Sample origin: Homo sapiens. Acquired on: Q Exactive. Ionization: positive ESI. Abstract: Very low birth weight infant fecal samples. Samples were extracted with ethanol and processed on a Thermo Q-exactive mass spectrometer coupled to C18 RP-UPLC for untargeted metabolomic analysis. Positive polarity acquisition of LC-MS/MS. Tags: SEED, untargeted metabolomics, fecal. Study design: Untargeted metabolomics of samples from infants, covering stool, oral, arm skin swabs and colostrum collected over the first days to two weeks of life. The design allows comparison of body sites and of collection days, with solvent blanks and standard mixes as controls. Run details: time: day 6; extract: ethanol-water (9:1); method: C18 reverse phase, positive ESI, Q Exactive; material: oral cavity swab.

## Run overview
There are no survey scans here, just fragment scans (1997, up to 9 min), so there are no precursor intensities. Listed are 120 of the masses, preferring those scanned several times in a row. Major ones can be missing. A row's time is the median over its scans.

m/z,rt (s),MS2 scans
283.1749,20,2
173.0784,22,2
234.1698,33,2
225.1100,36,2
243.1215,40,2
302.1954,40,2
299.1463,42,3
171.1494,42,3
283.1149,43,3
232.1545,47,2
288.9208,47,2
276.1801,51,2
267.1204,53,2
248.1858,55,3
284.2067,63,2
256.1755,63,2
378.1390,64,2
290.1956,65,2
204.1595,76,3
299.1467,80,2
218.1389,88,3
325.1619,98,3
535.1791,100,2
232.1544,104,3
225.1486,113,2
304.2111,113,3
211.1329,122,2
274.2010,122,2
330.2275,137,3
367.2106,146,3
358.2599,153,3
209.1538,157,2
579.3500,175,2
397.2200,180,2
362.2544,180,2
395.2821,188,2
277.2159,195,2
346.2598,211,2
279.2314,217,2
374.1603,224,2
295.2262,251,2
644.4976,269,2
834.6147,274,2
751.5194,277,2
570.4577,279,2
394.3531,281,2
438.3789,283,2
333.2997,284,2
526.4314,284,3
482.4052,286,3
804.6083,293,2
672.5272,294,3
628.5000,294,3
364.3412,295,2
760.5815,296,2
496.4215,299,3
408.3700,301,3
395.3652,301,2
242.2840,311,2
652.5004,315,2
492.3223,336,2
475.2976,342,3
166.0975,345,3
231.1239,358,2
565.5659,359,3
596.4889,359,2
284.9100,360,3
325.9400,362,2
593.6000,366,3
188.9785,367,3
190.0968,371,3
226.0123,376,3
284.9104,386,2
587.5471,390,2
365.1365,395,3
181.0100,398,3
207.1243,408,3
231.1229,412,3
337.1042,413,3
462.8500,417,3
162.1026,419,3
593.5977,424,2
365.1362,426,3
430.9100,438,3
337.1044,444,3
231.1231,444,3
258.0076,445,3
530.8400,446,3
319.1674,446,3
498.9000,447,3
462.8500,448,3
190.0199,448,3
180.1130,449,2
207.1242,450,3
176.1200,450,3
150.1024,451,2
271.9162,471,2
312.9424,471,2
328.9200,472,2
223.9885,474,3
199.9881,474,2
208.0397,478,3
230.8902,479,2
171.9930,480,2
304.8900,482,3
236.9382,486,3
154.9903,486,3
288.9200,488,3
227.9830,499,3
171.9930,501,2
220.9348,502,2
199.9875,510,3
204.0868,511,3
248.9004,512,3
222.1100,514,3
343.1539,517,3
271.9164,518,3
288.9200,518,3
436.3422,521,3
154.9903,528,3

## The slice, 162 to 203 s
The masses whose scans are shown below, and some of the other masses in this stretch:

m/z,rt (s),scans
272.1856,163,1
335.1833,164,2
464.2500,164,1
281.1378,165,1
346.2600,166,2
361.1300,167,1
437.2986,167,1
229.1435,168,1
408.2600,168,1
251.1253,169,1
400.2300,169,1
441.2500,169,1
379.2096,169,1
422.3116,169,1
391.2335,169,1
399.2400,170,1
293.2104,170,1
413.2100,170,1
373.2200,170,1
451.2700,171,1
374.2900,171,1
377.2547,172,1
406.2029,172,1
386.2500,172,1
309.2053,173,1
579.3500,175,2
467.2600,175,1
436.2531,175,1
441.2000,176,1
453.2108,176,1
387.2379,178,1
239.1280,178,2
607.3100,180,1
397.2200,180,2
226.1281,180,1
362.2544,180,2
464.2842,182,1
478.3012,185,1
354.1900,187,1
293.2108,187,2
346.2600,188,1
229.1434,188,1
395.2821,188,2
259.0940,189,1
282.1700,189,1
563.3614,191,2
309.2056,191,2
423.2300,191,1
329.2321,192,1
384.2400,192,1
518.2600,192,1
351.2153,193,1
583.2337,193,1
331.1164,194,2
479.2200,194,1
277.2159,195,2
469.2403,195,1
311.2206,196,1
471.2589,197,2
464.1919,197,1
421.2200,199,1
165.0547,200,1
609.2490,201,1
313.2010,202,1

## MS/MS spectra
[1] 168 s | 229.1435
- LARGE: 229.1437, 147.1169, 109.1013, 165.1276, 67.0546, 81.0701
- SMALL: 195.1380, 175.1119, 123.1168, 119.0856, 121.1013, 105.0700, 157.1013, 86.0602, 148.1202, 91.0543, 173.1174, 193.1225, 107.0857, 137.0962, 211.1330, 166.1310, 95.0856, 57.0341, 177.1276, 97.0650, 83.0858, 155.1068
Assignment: Tentatively the lipid FA 12:2;O2 (C12H20O4, [M+H]+).
Assigned peaks: 57.0341: C3H5O+ (loss of C9H16O3); 67.0546: C5H7+ (loss of C7H14O4); 81.0701: C6H9+ (loss of C6H12O4); 83.0858: C6H11+ (loss of C6H10O4); 91.0543: C7H7+; 95.0856: C7H11+ (loss of C5H10O4); 97.0650: C6H9O+ (loss of C6H12O3); 105.0700: C8H9+; 107.0857: C8H11+ (loss of C4H10O4); 109.1013: C8H13+ (loss of C4H8O4); 119.0856: C9H11+; 121.1013: C9H13+ (loss of C3H8O4); 123.1168: C9H15+ (loss of C3H6O4); 137.0962: C9H13O+ (loss of C3H8O3); 147.1169: C11H15+; 155.1068: C9H15O2+ (loss of C3H6O2); 157.1013: C12H13+; 165.1276: C11H17O+ (loss of CH2O2 + H2O); 173.1174: C9H17O3+ (loss of C3H4O); 175.1119: C12H15O+ (loss of 3 H2O); 193.1225: C12H17O2+ (loss of 2 H2O); 211.1330: C12H19O3+ (loss of H2O); 229.1437: precursor

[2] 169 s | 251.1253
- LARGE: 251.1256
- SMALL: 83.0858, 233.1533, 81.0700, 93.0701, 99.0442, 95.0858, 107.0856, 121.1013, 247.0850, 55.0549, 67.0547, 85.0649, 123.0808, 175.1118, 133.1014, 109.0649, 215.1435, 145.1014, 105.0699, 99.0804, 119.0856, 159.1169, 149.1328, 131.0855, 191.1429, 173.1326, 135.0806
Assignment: Comes out with scan 1, and the two masses fit one molecule, C12H20O4, as [M+H]+ there and [M+Na]+ here. So this ion is probably C12H20NaO4+.
Assigned peaks: 55.0549: C4H7+ (loss of C8H13NaO4); 67.0547: C5H7+ (loss of C7H13NaO4); 81.0700: C6H9+ (loss of C6H11NaO4); 83.0858: C6H11+ (loss of C6H9NaO4); 85.0649: C5H9O+ (loss of C7H11NaO3); 93.0701: C7H9+ (loss of C5H11NaO4); 95.0858: C7H11+ (loss of C5H9NaO4); 99.0442: C5H7O2+ (loss of C7H13NaO2); 99.0804: C6H11O+ (loss of C6H9NaO3); 105.0699: C8H9+; 107.0856: C8H11+ (loss of C4H9NaO4); 109.0649: C7H9O+ (loss of C5H11NaO3); 119.0856: C9H11+; 121.1013: C9H13+ (loss of C3H7NaO4); 123.0808: C8H11O+ (loss of C4H9NaO3); 131.0855: C10H11+; 133.1014: C10H13+; 135.0806: C9H11O+; 145.1014: C11H13+; 149.1328: C11H17+ (loss of CH3NaO4); 159.1169: C12H15+; 175.1118: C12H15O+; 251.1256: precursor

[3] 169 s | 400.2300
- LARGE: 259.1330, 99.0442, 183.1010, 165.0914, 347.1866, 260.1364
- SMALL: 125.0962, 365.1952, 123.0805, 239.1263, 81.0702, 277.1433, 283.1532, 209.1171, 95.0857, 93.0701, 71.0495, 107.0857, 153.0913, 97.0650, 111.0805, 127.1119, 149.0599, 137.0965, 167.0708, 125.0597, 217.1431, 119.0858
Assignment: Ion formula probably C20H34NO7+. This scan alone may not settle the call.
Assigned peaks: 71.0495: C4H7O+; 81.0702: C6H9+; 93.0701: C7H9+; 95.0857: C7H11+; 97.0650: C6H9O+; 99.0442: C5H7O2+; 107.0857: C8H11+; 111.0805: C7H11O+; 119.0858: C9H11+; 123.0805: C8H11O+; 125.0597: C7H9O2+; 125.0962: C8H13O+; 127.1119: C8H15O+; 137.0965: C9H13O+; 149.0599: C9H9O2+; 153.0913: C9H13O2+; 165.0914: C10H13O2+; 167.0708: C9H11O3+; 183.1010: C10H15O3+; 209.1171: C12H17O3+ (loss of C8H17NO4); 217.1431: C11H21O4+ (loss of C9H13NO3); 283.1532: C15H23O5+ (loss of C5H11NO2); 347.1866: C20H27O5+ (loss of 2 H2O + NH3); 365.1952: C20H29O6+ (loss of H2O + NH3)

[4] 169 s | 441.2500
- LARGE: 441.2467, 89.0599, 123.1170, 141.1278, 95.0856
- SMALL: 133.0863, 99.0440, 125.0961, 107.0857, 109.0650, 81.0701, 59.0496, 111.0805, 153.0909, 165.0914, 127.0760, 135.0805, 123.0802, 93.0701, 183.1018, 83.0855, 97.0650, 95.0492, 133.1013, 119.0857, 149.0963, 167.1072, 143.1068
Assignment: Fragments with one fitting formula: 141.1278 C9H17O+, 133.1013 C10H13+, 133.0863 C6H13O3+, 127.0760 C7H11O2+, 123.1170 C9H15+, 119.0857 C9H11+, 107.0857 C8H11+, 95.0856 C7H11+, 93.0701 C7H9+, 89.0599 C4H9O2+, 83.0855 C6H11+, 81.0701 C6H9+, 59.0496 C3H7O+. Possible markers: 133.0863 (polyethylene glycol unit), 89.0599 (polyethylene glycol unit). Ranked ion formulas (unconfirmed): C23H37O8+ 0.31.

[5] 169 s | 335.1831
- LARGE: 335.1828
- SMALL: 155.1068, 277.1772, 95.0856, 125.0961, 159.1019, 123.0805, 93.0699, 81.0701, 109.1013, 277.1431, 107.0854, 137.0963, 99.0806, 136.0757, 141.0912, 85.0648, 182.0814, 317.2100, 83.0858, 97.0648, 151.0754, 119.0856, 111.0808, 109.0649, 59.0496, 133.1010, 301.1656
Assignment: Ion formula probably C17H28NaO5+.
Assigned peaks: 59.0496: C3H7O+; 81.0701: C6H9+; 83.0858: C6H11+; 85.0648: C5H9O+; 93.0699: C7H9+; 95.0856: C7H11+; 97.0648: C6H9O+; 99.0806: C6H11O+; 107.0854: C8H11+; 109.0649: C7H9O+; 109.1013: C8H13+; 111.0808: C7H11O+; 119.0856: C9H11+; 123.0805: C8H11O+; 125.0961: C8H13O+; 133.1010: C10H13+; 137.0963: C9H13O+ (loss of C8H15NaO4); 141.0912: C8H13O2+ (loss of C9H15NaO3); 151.0754: C9H11O2+ (loss of C8H17NaO3); 155.1068: C9H15O2+ (loss of C8H13NaO3); 159.1019: C8H15O3+ (loss of C9H13NaO2); 277.1772: C15H26NaO3+ (loss of C2H2O2); 335.1828: precursor

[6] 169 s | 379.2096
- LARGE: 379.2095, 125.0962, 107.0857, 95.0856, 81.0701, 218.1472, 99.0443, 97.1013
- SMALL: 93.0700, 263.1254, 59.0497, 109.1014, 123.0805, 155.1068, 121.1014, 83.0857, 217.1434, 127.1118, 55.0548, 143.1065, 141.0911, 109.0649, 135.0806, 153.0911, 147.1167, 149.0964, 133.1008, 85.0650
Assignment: Ion formula probably C19H32NaO6+. This ion alone may not settle the call.
Assigned peaks: 55.0548: C4H7+; 59.0497: C3H7O+; 81.0701: C6H9+; 83.0857: C6H11+; 85.0650: C5H9O+; 93.0700: C7H9+; 95.0856: C7H11+; 97.1013: C7H13+; 99.0443: C5H7O2+; 107.0857: C8H11+; 109.0649: C7H9O+; 109.1014: C8H13+; 121.1014: C9H13+; 123.0805: C8H11O+; 125.0962: C8H13O+; 127.1118: C8H15O+; 133.1008: C10H13+; 135.0806: C9H11O+; 141.0911: C8H13O2+; 143.1065: C8H15O2+; 147.1167: C11H15+; 149.0964: C10H13O+; 153.0911: C9H13O2+; 155.1068: C9H15O2+; 217.1434: C11H21O4+ (loss of C8H11NaO2); 263.1254: C13H20NaO4+ (loss of C6H12O2); 379.2095: precursor

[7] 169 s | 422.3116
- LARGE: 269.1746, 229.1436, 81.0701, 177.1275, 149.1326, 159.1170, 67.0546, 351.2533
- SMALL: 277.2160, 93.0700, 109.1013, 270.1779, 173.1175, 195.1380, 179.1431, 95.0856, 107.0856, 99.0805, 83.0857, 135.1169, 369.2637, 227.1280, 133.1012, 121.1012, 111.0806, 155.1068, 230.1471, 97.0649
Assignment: The ion is C21H44NO7+. Likely class: Fatty Acyls.
Assigned peaks: 67.0546: C5H7+; 81.0701: C6H9+; 83.0857: C6H11+; 93.0700: C7H9+; 95.0856: C7H11+; 97.0649: C6H9O+; 99.0805: C6H11O+; 107.0856: C8H11+; 109.1013: C8H13+; 111.0806: C7H11O+; 121.1012: C9H13+; 133.1012: C10H13+; 135.1169: C10H15+; 149.1326: C11H17+; 155.1068: C9H15O2+; 159.1170: C12H15+; 173.1175: C9H17O3+; 177.1275: C12H17O+; 179.1431: C12H19O+; 195.1380: C12H19O2+; 227.1280: C12H19O4+; 229.1436: C12H21O4+; 277.2160: C18H29O2+; 351.2533: C21H35O4+; 369.2637: C21H37O5+ (loss of 2 H2O + NH3)

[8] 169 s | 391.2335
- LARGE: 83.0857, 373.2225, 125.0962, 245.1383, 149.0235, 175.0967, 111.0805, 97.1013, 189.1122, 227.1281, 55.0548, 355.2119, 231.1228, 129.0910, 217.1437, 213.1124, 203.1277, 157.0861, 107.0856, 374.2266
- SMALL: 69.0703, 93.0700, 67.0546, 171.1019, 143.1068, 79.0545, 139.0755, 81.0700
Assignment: Ion formula probably C19H35O8+.
Assigned peaks: 55.0548: C4H7+; 67.0546: C5H7+; 69.0703: C5H9+; 79.0545: C6H7+; 81.0700: C6H9+; 83.0857: C6H11+; 93.0700: C7H9+; 97.1013: C7H13+; 107.0856: C8H11+; 111.0805: C7H11O+; 125.0962: C8H13O+; 129.0910: C7H13O2+; 139.0755: C8H11O2+; 143.1068: C8H15O2+; 149.0235: C8H5O3+; 157.0861: C8H13O3+; 171.1019: C9H15O3+; 175.0967: C8H15O4+; 189.1122: C9H17O4+; 203.1277: C10H19O4+ (loss of C9H16O4); 213.1124: C11H17O4+ (loss of C8H18O4); 217.1437: C11H21O4+ (loss of C8H14O4); 227.1281: C12H19O4+ (loss of C7H16O4); 231.1228: C11H19O5+ (loss of C8H16O3); 245.1383: C12H21O5+ (loss of C7H14O3); 355.2119: C19H31O6+ (loss of 2 H2O); 373.2225: C19H33O7+ (loss of H2O)

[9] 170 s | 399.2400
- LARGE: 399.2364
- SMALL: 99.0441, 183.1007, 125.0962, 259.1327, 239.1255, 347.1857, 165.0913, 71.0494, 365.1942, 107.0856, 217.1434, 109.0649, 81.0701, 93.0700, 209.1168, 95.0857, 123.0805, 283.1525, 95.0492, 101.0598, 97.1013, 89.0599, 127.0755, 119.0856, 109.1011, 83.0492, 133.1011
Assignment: Ion formula probably C21H35O7+. This scan alone may not settle the call.
Assigned peaks: 71.0494: C4H7O+; 81.0701: C6H9+; 83.0492: C5H7O+; 89.0599: C4H9O2+; 93.0700: C7H9+; 95.0492: C6H7O+; 95.0857: C7H11+; 97.1013: C7H13+; 99.0441: C5H7O2+; 101.0598: C5H9O2+; 107.0856: C8H11+; 109.0649: C7H9O+; 109.1011: C8H13+; 119.0856: C9H11+; 123.0805: C8H11O+; 125.0962: C8H13O+; 127.0755: C7H11O2+; 133.1011: C10H13+; 165.0913: C10H13O2+; 183.1007: C10H15O3+; 209.1168: C12H17O3+ (loss of C9H18O4); 217.1434: C11H21O4+ (loss of C10H14O3); 283.1525: C15H23O5+ (loss of C6H12O2); 347.1857: C20H27O5+; 365.1942: C20H29O6+; 399.2364: precursor

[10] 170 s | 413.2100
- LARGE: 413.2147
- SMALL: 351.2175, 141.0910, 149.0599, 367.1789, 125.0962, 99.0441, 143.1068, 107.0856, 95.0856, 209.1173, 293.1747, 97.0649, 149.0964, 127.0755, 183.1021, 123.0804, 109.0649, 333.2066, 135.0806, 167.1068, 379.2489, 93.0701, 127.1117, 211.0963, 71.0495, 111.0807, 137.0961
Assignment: Fragments with one fitting formula: 107.0856 C8H11+, 95.0856 C7H11+, 93.0701 C7H9+, 71.0495 C4H7O+. Ranked ion formulas (unconfirmed): C20H33N2O5S+ 0.24; C21H34O6P+ 0.17.

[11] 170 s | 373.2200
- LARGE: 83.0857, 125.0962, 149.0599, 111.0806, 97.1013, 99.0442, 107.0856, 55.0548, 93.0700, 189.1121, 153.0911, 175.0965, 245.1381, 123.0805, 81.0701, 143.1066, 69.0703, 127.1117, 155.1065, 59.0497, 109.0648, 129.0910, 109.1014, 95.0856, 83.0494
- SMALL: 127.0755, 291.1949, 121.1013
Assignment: Ion formula probably C19H33O7+.
Assigned peaks: 55.0548: C4H7+; 59.0497: C3H7O+; 69.0703: C5H9+; 81.0701: C6H9+; 83.0494: C5H7O+; 83.0857: C6H11+; 93.0700: C7H9+; 95.0856: C7H11+; 97.1013: C7H13+; 99.0442: C5H7O2+; 107.0856: C8H11+; 109.0648: C7H9O+; 109.1014: C8H13+; 111.0806: C7H11O+; 121.1013: C9H13+; 123.0805: C8H11O+; 125.0962: C8H13O+; 127.0755: C7H11O2+; 127.1117: C8H15O+; 129.0910: C7H13O2+; 143.1066: C8H15O2+; 149.0599: C9H9O2+; 153.0911: C9H13O2+; 155.1065: C9H15O2+; 175.0965: C8H15O4+ (loss of C11H18O3); 189.1121: C9H17O4+ (loss of C10H16O3); 245.1381: C12H21O5+ (loss of C7H12O2); 291.1949: C18H27O3+

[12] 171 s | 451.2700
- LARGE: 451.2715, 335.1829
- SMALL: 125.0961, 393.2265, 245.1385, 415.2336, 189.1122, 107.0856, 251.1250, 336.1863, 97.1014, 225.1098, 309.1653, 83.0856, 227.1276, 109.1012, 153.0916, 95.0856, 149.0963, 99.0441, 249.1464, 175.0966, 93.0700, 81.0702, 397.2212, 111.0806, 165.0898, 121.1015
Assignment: Ion formula probably C25H39O7+. This scan alone may not settle the call.
Assigned peaks: 81.0702: C6H9+; 83.0856: C6H11+; 93.0700: C7H9+; 95.0856: C7H11+; 97.1014: C7H13+; 99.0441: C5H7O2+; 107.0856: C8H11+; 109.1012: C8H13+; 111.0806: C7H11O+; 121.1015: C9H13+; 125.0961: C8H13O+; 149.0963: C10H13O+; 153.0916: C9H13O2+; 175.0966: C8H15O4+; 189.1122: C9H17O4+; 227.1276: C12H19O4+; 245.1385: C12H21O5+; 393.2265: C22H33O6+ (loss of C3H6O); 397.2212: C21H33O7+ (loss of C4H6); 451.2715: precursor

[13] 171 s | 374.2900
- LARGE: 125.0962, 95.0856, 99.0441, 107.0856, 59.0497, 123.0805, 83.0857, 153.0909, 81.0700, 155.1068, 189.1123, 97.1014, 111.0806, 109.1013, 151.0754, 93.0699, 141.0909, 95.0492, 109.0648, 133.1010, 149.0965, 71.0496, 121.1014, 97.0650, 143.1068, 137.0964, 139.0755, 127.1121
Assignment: Ion C20H40NO5+, likely [M+NH4]+ of C20H36O5; structure open. This scan alone may not settle the call.
Assigned peaks: 59.0497: C3H7O+; 71.0496: C4H7O+; 81.0700: C6H9+; 83.0857: C6H11+; 93.0699: C7H9+; 95.0492: C6H7O+; 95.0856: C7H11+; 97.0650: C6H9O+; 97.1014: C7H13+; 99.0441: C5H7O2+; 107.0856: C8H11+; 109.0648: C7H9O+; 109.1013: C8H13+; 111.0806: C7H11O+; 121.1014: C9H13+; 123.0805: C8H11O+; 125.0962: C8H13O+; 127.1121: C8H15O+; 133.1010: C10H13+; 137.0964: C9H13O+; 139.0755: C8H11O2+; 141.0909: C8H13O2+; 143.1068: C8H15O2+; 149.0965: C10H13O+; 151.0754: C9H11O2+; 153.0909: C9H13O2+; 155.1068: C9H15O2+; 189.1123: C9H17O4+ (loss of C11H23NO)

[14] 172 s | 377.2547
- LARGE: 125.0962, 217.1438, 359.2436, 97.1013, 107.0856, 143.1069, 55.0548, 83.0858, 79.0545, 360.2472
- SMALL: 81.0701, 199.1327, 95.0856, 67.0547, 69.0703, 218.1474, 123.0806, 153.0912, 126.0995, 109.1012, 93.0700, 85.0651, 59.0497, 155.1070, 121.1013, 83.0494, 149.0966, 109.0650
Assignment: Ion formula probably C19H37O7+.
Assigned peaks: 55.0548: C4H7+; 59.0497: C3H7O+; 67.0547: C5H7+; 69.0703: C5H9+; 79.0545: C6H7+; 81.0701: C6H9+; 83.0494: C5H7O+; 83.0858: C6H11+; 85.0651: C5H9O+; 93.0700: C7H9+; 95.0856: C7H11+; 97.1013: C7H13+; 107.0856: C8H11+; 109.0650: C7H9O+; 109.1012: C8H13+; 121.1013: C9H13+; 123.0806: C8H11O+; 125.0962: C8H13O+; 143.1069: C8H15O2+; 149.0966: C10H13O+; 153.0912: C9H13O2+; 155.1070: C9H15O2+; 199.1327: C11H19O3+ (loss of C8H18O4); 217.1438: C11H21O4+ (loss of C8H16O3); 359.2436: C19H35O6+ (loss of H2O)

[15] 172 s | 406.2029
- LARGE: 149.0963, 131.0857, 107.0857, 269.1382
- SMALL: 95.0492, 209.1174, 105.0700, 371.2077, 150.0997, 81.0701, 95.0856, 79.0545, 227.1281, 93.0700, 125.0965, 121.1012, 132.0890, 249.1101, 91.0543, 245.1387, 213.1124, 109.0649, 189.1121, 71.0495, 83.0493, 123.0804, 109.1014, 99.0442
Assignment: Fragments with one fitting formula: 131.0857 C10H11+, 125.0965 C8H13O+, 121.1012 C9H13+, 107.0857 C8H11+, 105.0700 C8H9+, 95.0856 C7H11+, 93.0700 C7H9+, 91.0543 C7H7+, 81.0701 C6H9+, 79.0545 C6H7+.

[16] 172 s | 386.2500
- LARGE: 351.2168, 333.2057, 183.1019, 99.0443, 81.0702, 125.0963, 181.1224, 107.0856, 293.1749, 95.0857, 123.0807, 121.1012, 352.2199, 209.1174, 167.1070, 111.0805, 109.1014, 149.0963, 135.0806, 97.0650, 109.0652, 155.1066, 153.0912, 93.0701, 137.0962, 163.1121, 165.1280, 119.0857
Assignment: Fragments with one fitting formula: 165.1280 C11H17O+, 121.1012 C9H13+, 119.0857 C9H11+, 109.1014 C8H13+, 109.0652 C7H9O+, 107.0856 C8H11+, 95.0857 C7H11+, 93.0701 C7H9+, 81.0702 C6H9+.

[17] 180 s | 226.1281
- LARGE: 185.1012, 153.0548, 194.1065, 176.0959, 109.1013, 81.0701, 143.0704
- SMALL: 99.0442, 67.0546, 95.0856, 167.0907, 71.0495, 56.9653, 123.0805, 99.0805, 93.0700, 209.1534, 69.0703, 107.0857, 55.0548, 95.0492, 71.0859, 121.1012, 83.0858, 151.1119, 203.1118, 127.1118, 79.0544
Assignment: Fragments with one fitting formula: 107.0857 C8H11+, 83.0858 C6H11+, 81.0701 C6H9+, 79.0544 C6H7+, 71.0859 C5H11+, 71.0495 C4H7O+, 69.0703 C5H9+, 67.0546 C5H7+, 55.0548 C4H7+.

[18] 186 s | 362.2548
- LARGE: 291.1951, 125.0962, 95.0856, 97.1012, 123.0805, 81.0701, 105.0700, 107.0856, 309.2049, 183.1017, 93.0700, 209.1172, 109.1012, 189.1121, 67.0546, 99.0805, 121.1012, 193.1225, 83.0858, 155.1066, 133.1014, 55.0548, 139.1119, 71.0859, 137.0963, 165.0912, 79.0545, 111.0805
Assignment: Ion C18H36NO6+, likely [M+NH4]+ of C18H32O6; structure open.
Assigned peaks: 55.0548: C4H7+; 67.0546: C5H7+; 71.0859: C5H11+; 79.0545: C6H7+; 81.0701: C6H9+; 83.0858: C6H11+; 93.0700: C7H9+; 95.0856: C7H11+; 97.1012: C7H13+; 99.0805: C6H11O+; 105.0700: C8H9+; 107.0856: C8H11+; 109.1012: C8H13+; 111.0805: C7H11O+; 121.1012: C9H13+; 123.0805: C8H11O+; 125.0962: C8H13O+; 133.1014: C10H13+; 137.0963: C9H13O+; 139.1119: C9H15O+; 155.1066: C9H15O2+; 165.0912: C10H13O2+; 183.1017: C10H15O3+; 189.1121: C9H17O4+ (loss of C9H19NO2); 193.1225: C12H17O2+; 291.1951: C18H27O3+; 309.2049: C18H29O4+ (loss of 2 H2O + NH3)

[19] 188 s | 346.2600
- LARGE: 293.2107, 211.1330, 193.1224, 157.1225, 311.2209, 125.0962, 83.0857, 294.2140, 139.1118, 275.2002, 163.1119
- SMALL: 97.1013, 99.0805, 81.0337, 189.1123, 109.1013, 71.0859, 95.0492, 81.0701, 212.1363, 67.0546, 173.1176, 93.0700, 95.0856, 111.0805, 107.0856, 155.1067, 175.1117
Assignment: Ion C18H36NO5+, likely [M+NH4]+ of C18H32O5; structure open.
Assigned peaks: 67.0546: C5H7+; 71.0859: C5H11+; 81.0337: C5H5O+; 81.0701: C6H9+; 83.0857: C6H11+; 93.0700: C7H9+; 95.0492: C6H7O+; 95.0856: C7H11+; 97.1013: C7H13+; 99.0805: C6H11O+; 107.0856: C8H11+; 109.1013: C8H13+; 111.0805: C7H11O+; 125.0962: C8H13O+; 139.1118: C9H15O+; 155.1067: C9H15O2+ (loss of C9H21NO3); 157.1225: C9H17O2+ (loss of C9H19NO3); 163.1119: C11H15O+; 173.1176: C9H17O3+ (loss of C9H19NO2); 175.1117: C12H15O+; 189.1123: C9H17O4+ (loss of C9H19NO); 275.2002: C18H27O2+; 293.2107: C18H29O3+ (loss of 2 H2O + NH3); 311.2209: C18H31O4+ (loss of H2O + NH3)

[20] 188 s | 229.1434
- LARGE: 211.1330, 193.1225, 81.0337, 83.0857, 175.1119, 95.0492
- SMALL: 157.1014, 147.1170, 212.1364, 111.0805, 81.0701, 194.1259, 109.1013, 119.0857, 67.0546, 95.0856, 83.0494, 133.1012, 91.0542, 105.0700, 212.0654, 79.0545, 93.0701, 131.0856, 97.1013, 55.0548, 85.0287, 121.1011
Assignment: The ion is C12H21O4+.
Assigned peaks: 55.0548: C4H7+ (loss of C8H14O4); 67.0546: C5H7+ (loss of C7H14O4); 79.0545: C6H7+ (loss of C6H14O4); 81.0337: C5H5O+ (loss of C7H16O3); 81.0701: C6H9+ (loss of C6H12O4); 83.0494: C5H7O+ (loss of C7H14O3); 83.0857: C6H11+ (loss of C6H10O4); 85.0287: C4H5O2+ (loss of C8H16O2); 91.0542: C7H7+; 93.0701: C7H9+ (loss of C5H12O4); 95.0492: C6H7O+ (loss of C6H14O3); 95.0856: C7H11+ (loss of C5H10O4); 97.1013: C7H13+ (loss of C5H8O4); 105.0700: C8H9+; 109.1013: C8H13+ (loss of C4H8O4); 111.0805: C7H11O+ (loss of C5H10O3); 119.0857: C9H11+; 121.1011: C9H13+ (loss of C3H8O4); 131.0856: C10H11+; 133.1012: C10H13+; 147.1170: C11H15+; 157.1014: C12H13+; 175.1119: C12H15O+ (loss of 3 H2O); 193.1225: C12H17O2+ (loss of 2 H2O); 211.1330: C12H19O3+ (loss of H2O)

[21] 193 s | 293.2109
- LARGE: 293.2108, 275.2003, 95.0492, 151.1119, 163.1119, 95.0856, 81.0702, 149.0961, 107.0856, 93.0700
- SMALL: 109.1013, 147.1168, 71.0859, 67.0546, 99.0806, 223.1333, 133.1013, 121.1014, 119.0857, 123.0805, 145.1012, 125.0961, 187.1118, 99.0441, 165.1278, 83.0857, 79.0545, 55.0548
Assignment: Elutes with scan 19, and together they fit one molecule, C18H32O5, as [M+NH4]+ there and [M+H-2H2O]+ here. The ion is then C18H29O3+.
Assigned peaks: 55.0548: C4H7+; 67.0546: C5H7+; 71.0859: C5H11+; 79.0545: C6H7+; 81.0702: C6H9+; 83.0857: C6H11+; 93.0700: C7H9+; 95.0492: C6H7O+ (loss of C12H22O2); 95.0856: C7H11+ (loss of C11H18O3); 99.0441: C5H7O2+ (loss of C13H22O); 99.0806: C6H11O+ (loss of C12H18O2); 107.0856: C8H11+ (loss of C10H18O3); 109.1013: C8H13+ (loss of C10H16O3); 119.0857: C9H11+ (loss of C9H18O3); 121.1014: C9H13+ (loss of C9H16O3); 123.0805: C8H11O+ (loss of C10H18O2); 125.0961: C8H13O+ (loss of C10H16O2); 133.1013: C10H13+ (loss of C8H16O3); 145.1012: C11H13+ (loss of C7H16O3); 147.1168: C11H15+ (loss of C7H14O3); 149.0961: C10H13O+ (loss of C8H16O2); 151.1119: C10H15O+ (loss of C8H14O2); 163.1119: C11H15O+ (loss of C7H14O2); 165.1278: C11H17O+ (loss of C7H12O2); 223.1333: C13H19O3+ (loss of C5H10); 275.2003: C18H27O2+ (loss of H2O); 293.2108: precursor

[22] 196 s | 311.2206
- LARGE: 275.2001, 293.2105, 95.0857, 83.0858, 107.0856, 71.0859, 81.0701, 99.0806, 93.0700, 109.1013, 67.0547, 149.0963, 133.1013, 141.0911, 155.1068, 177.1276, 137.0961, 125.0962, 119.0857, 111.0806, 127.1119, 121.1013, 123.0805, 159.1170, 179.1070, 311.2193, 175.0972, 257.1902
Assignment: The ion is C18H31O4+.
Assigned peaks: 67.0547: C5H7+; 71.0859: C5H11+; 81.0701: C6H9+; 83.0858: C6H11+; 93.0700: C7H9+; 95.0857: C7H11+; 99.0806: C6H11O+; 107.0856: C8H11+; 109.1013: C8H13+; 111.0806: C7H11O+; 119.0857: C9H11+ (loss of C9H20O4); 121.1013: C9H13+ (loss of C9H18O4); 123.0805: C8H11O+ (loss of C10H20O3); 125.0962: C8H13O+ (loss of C10H18O3); 127.1119: C8H15O+ (loss of C10H16O3); 133.1013: C10H13+ (loss of C8H18O4); 137.0961: C9H13O+ (loss of C9H18O3); 141.0911: C8H13O2+ (loss of C10H18O2); 149.0963: C10H13O+ (loss of C8H18O3); 155.1068: C9H15O2+ (loss of C9H16O2); 159.1170: C12H15+; 175.0972: C8H15O4+ (loss of C10H16); 177.1276: C12H17O+ (loss of C6H14O3); 179.1070: C11H15O2+ (loss of C7H16O2); 257.1902: C18H25O+ (loss of 3 H2O); 275.2001: C18H27O2+ (loss of 2 H2O); 293.2105: C18H29O3+ (loss of H2O); 311.2193: precursor

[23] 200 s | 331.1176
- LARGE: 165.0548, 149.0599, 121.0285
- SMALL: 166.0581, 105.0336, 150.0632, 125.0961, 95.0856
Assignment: Ion C18H19O6+, likely [M+H]+ of C18H18O6; structure open. Likely class: Benzene and substituted derivatives.
Assigned peaks: 105.0336: C7H5O+; 121.0285: C7H5O2+; 149.0599: C9H9O2+ (loss of C9H10O4); 165.0548: C9H9O3+ (loss of C9H10O3)
Candidates for C18H18O6 [M+H]+, with the chance of each: O=C(OCCOCCOC(=O)c1ccc(O)cc1)c1ccccc1 (in silico) (0.15); O=C(OCCOCCOC(=O)c1ccccc1O)c1ccccc1 (in silico) (0.03); none of these (0.82)

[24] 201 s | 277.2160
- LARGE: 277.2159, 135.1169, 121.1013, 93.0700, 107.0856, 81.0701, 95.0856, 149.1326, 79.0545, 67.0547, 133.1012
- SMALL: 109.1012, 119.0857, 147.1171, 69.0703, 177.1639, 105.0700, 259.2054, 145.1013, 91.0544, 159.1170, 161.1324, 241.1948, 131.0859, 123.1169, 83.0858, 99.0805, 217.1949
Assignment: The ion is C18H29O2+. Likely class: Fatty Acyls.
Assigned peaks: 67.0547: C5H7+; 69.0703: C5H9+; 79.0545: C6H7+ (loss of C12H22O2); 81.0701: C6H9+ (loss of C12H20O2); 83.0858: C6H11+ (loss of C12H18O2); 91.0544: C7H7+ (loss of C11H22O2); 93.0700: C7H9+ (loss of C11H20O2); 95.0856: C7H11+ (loss of C11H18O2); 99.0805: C6H11O+ (loss of C12H18O); 105.0700: C8H9+ (loss of C10H20O2); 107.0856: C8H11+ (loss of C10H18O2); 109.1012: C8H13+ (loss of C10H16O2); 119.0857: C9H11+ (loss of C9H18O2); 121.1013: C9H13+ (loss of C9H16O2); 123.1169: C9H15+ (loss of C9H14O2); 131.0859: C10H11+ (loss of C8H18O2); 133.1012: C10H13+ (loss of C8H16O2); 135.1169: C10H15+ (loss of C8H14O2); 145.1013: C11H13+ (loss of C7H16O2); 147.1171: C11H15+ (loss of C7H14O2); 149.1326: C11H17+ (loss of C7H12O2); 159.1170: C12H15+ (loss of C6H14O2); 161.1324: C12H17+ (loss of C6H12O2); 177.1639: C13H21+ (loss of C5H8O2); 217.1949: C16H25+ (loss of C2H4O2); 241.1948: C18H25+ (loss of 2 H2O); 259.2054: C18H27O+ (loss of H2O); 277.2159: precursor

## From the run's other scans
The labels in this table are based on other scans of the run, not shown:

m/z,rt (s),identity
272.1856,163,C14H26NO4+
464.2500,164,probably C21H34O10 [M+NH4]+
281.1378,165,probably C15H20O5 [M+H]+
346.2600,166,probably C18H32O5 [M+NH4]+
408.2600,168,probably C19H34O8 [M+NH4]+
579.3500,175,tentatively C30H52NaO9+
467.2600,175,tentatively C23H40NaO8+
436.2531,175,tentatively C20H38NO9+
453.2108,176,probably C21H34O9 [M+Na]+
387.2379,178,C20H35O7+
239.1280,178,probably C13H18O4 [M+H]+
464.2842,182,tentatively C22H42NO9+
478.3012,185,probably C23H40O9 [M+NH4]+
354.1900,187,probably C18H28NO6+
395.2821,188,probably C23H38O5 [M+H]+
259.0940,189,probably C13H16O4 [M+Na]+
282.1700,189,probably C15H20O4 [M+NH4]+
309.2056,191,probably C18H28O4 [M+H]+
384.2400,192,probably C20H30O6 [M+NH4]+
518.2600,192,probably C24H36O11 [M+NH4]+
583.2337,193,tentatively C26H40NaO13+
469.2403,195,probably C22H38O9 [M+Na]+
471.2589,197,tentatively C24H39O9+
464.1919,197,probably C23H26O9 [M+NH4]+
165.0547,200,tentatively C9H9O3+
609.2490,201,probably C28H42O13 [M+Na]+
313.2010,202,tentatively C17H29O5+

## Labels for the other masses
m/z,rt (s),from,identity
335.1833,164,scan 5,tentatively C17H28NaO5+
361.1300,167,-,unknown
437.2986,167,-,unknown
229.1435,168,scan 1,"tentatively FA 12:2;O2, C12H20O4 [M+H]+"
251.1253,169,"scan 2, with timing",probably [M+Na]+ of the molecule that gives 229.1435 (tentatively FA 12:2;O2)
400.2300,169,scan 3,tentatively C20H34NO7+
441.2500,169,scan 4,unknown
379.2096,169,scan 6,tentatively C19H32NaO6+
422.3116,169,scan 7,C21H44NO7+
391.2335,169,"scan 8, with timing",probably [M+H]+ of the molecule that gives 408.2600 (C19H34O8)
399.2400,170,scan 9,tentatively C21H35O7+
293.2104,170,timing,probably [M+H-2H2O]+ of the molecule that gives 346.2600 (C18H32O5)
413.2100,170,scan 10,unknown
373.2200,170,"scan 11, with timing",probably [M+H-H2O]+ of the molecule that gives 408.2600 (C19H34O8)
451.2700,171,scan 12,tentatively C25H39O7+
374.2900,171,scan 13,probably C20H36O5 [M+NH4]+
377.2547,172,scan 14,tentatively C19H37O7+
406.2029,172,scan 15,unknown
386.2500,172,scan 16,unknown
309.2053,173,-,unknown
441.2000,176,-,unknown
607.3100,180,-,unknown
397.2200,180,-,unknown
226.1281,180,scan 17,unknown
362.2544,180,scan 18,probably C18H32O6 [M+NH4]+
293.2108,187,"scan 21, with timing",probably [M+H-2H2O]+ of the molecule that gives 346.2600 (C18H32O5)
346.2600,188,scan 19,probably C18H32O5 [M+NH4]+
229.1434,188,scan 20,C12H21O4+
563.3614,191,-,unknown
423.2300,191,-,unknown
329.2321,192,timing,probably [M+H]+ of the molecule that gives 346.2600 (C18H32O5)
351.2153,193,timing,probably [M+Na]+ of the molecule that gives 346.2600 (C18H32O5)
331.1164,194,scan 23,probably C18H18O6 [M+H]+
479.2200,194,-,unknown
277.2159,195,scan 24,C18H29O2+
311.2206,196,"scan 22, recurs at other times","C18H31O4+ (perhaps background, or a peak's tail)"
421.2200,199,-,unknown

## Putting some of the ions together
- At 166 s, 2 masses probably come from one molecule, C18H32O5: 346.2600 [M+NH4]+ and 293.2104 [M+H-2H2O]+.
- At 168 s, 2 masses probably come from one molecule, tentatively FA 12:2;O2 (C12H20O4): 229.1435 [M+H]+ and 251.1253 [M+Na]+.
- At 168 s, 3 masses probably come from one molecule, C19H34O8: 408.2600 [M+NH4]+, 391.2335 [M+H]+ and 373.2200 [M+H-H2O]+.
- At 188 s, 4 masses probably come from one molecule, C18H32O5: 346.2600 [M+NH4]+, 329.2321 [M+H]+, 351.2153 [M+Na]+ and 293.2108 [M+H-2H2O]+.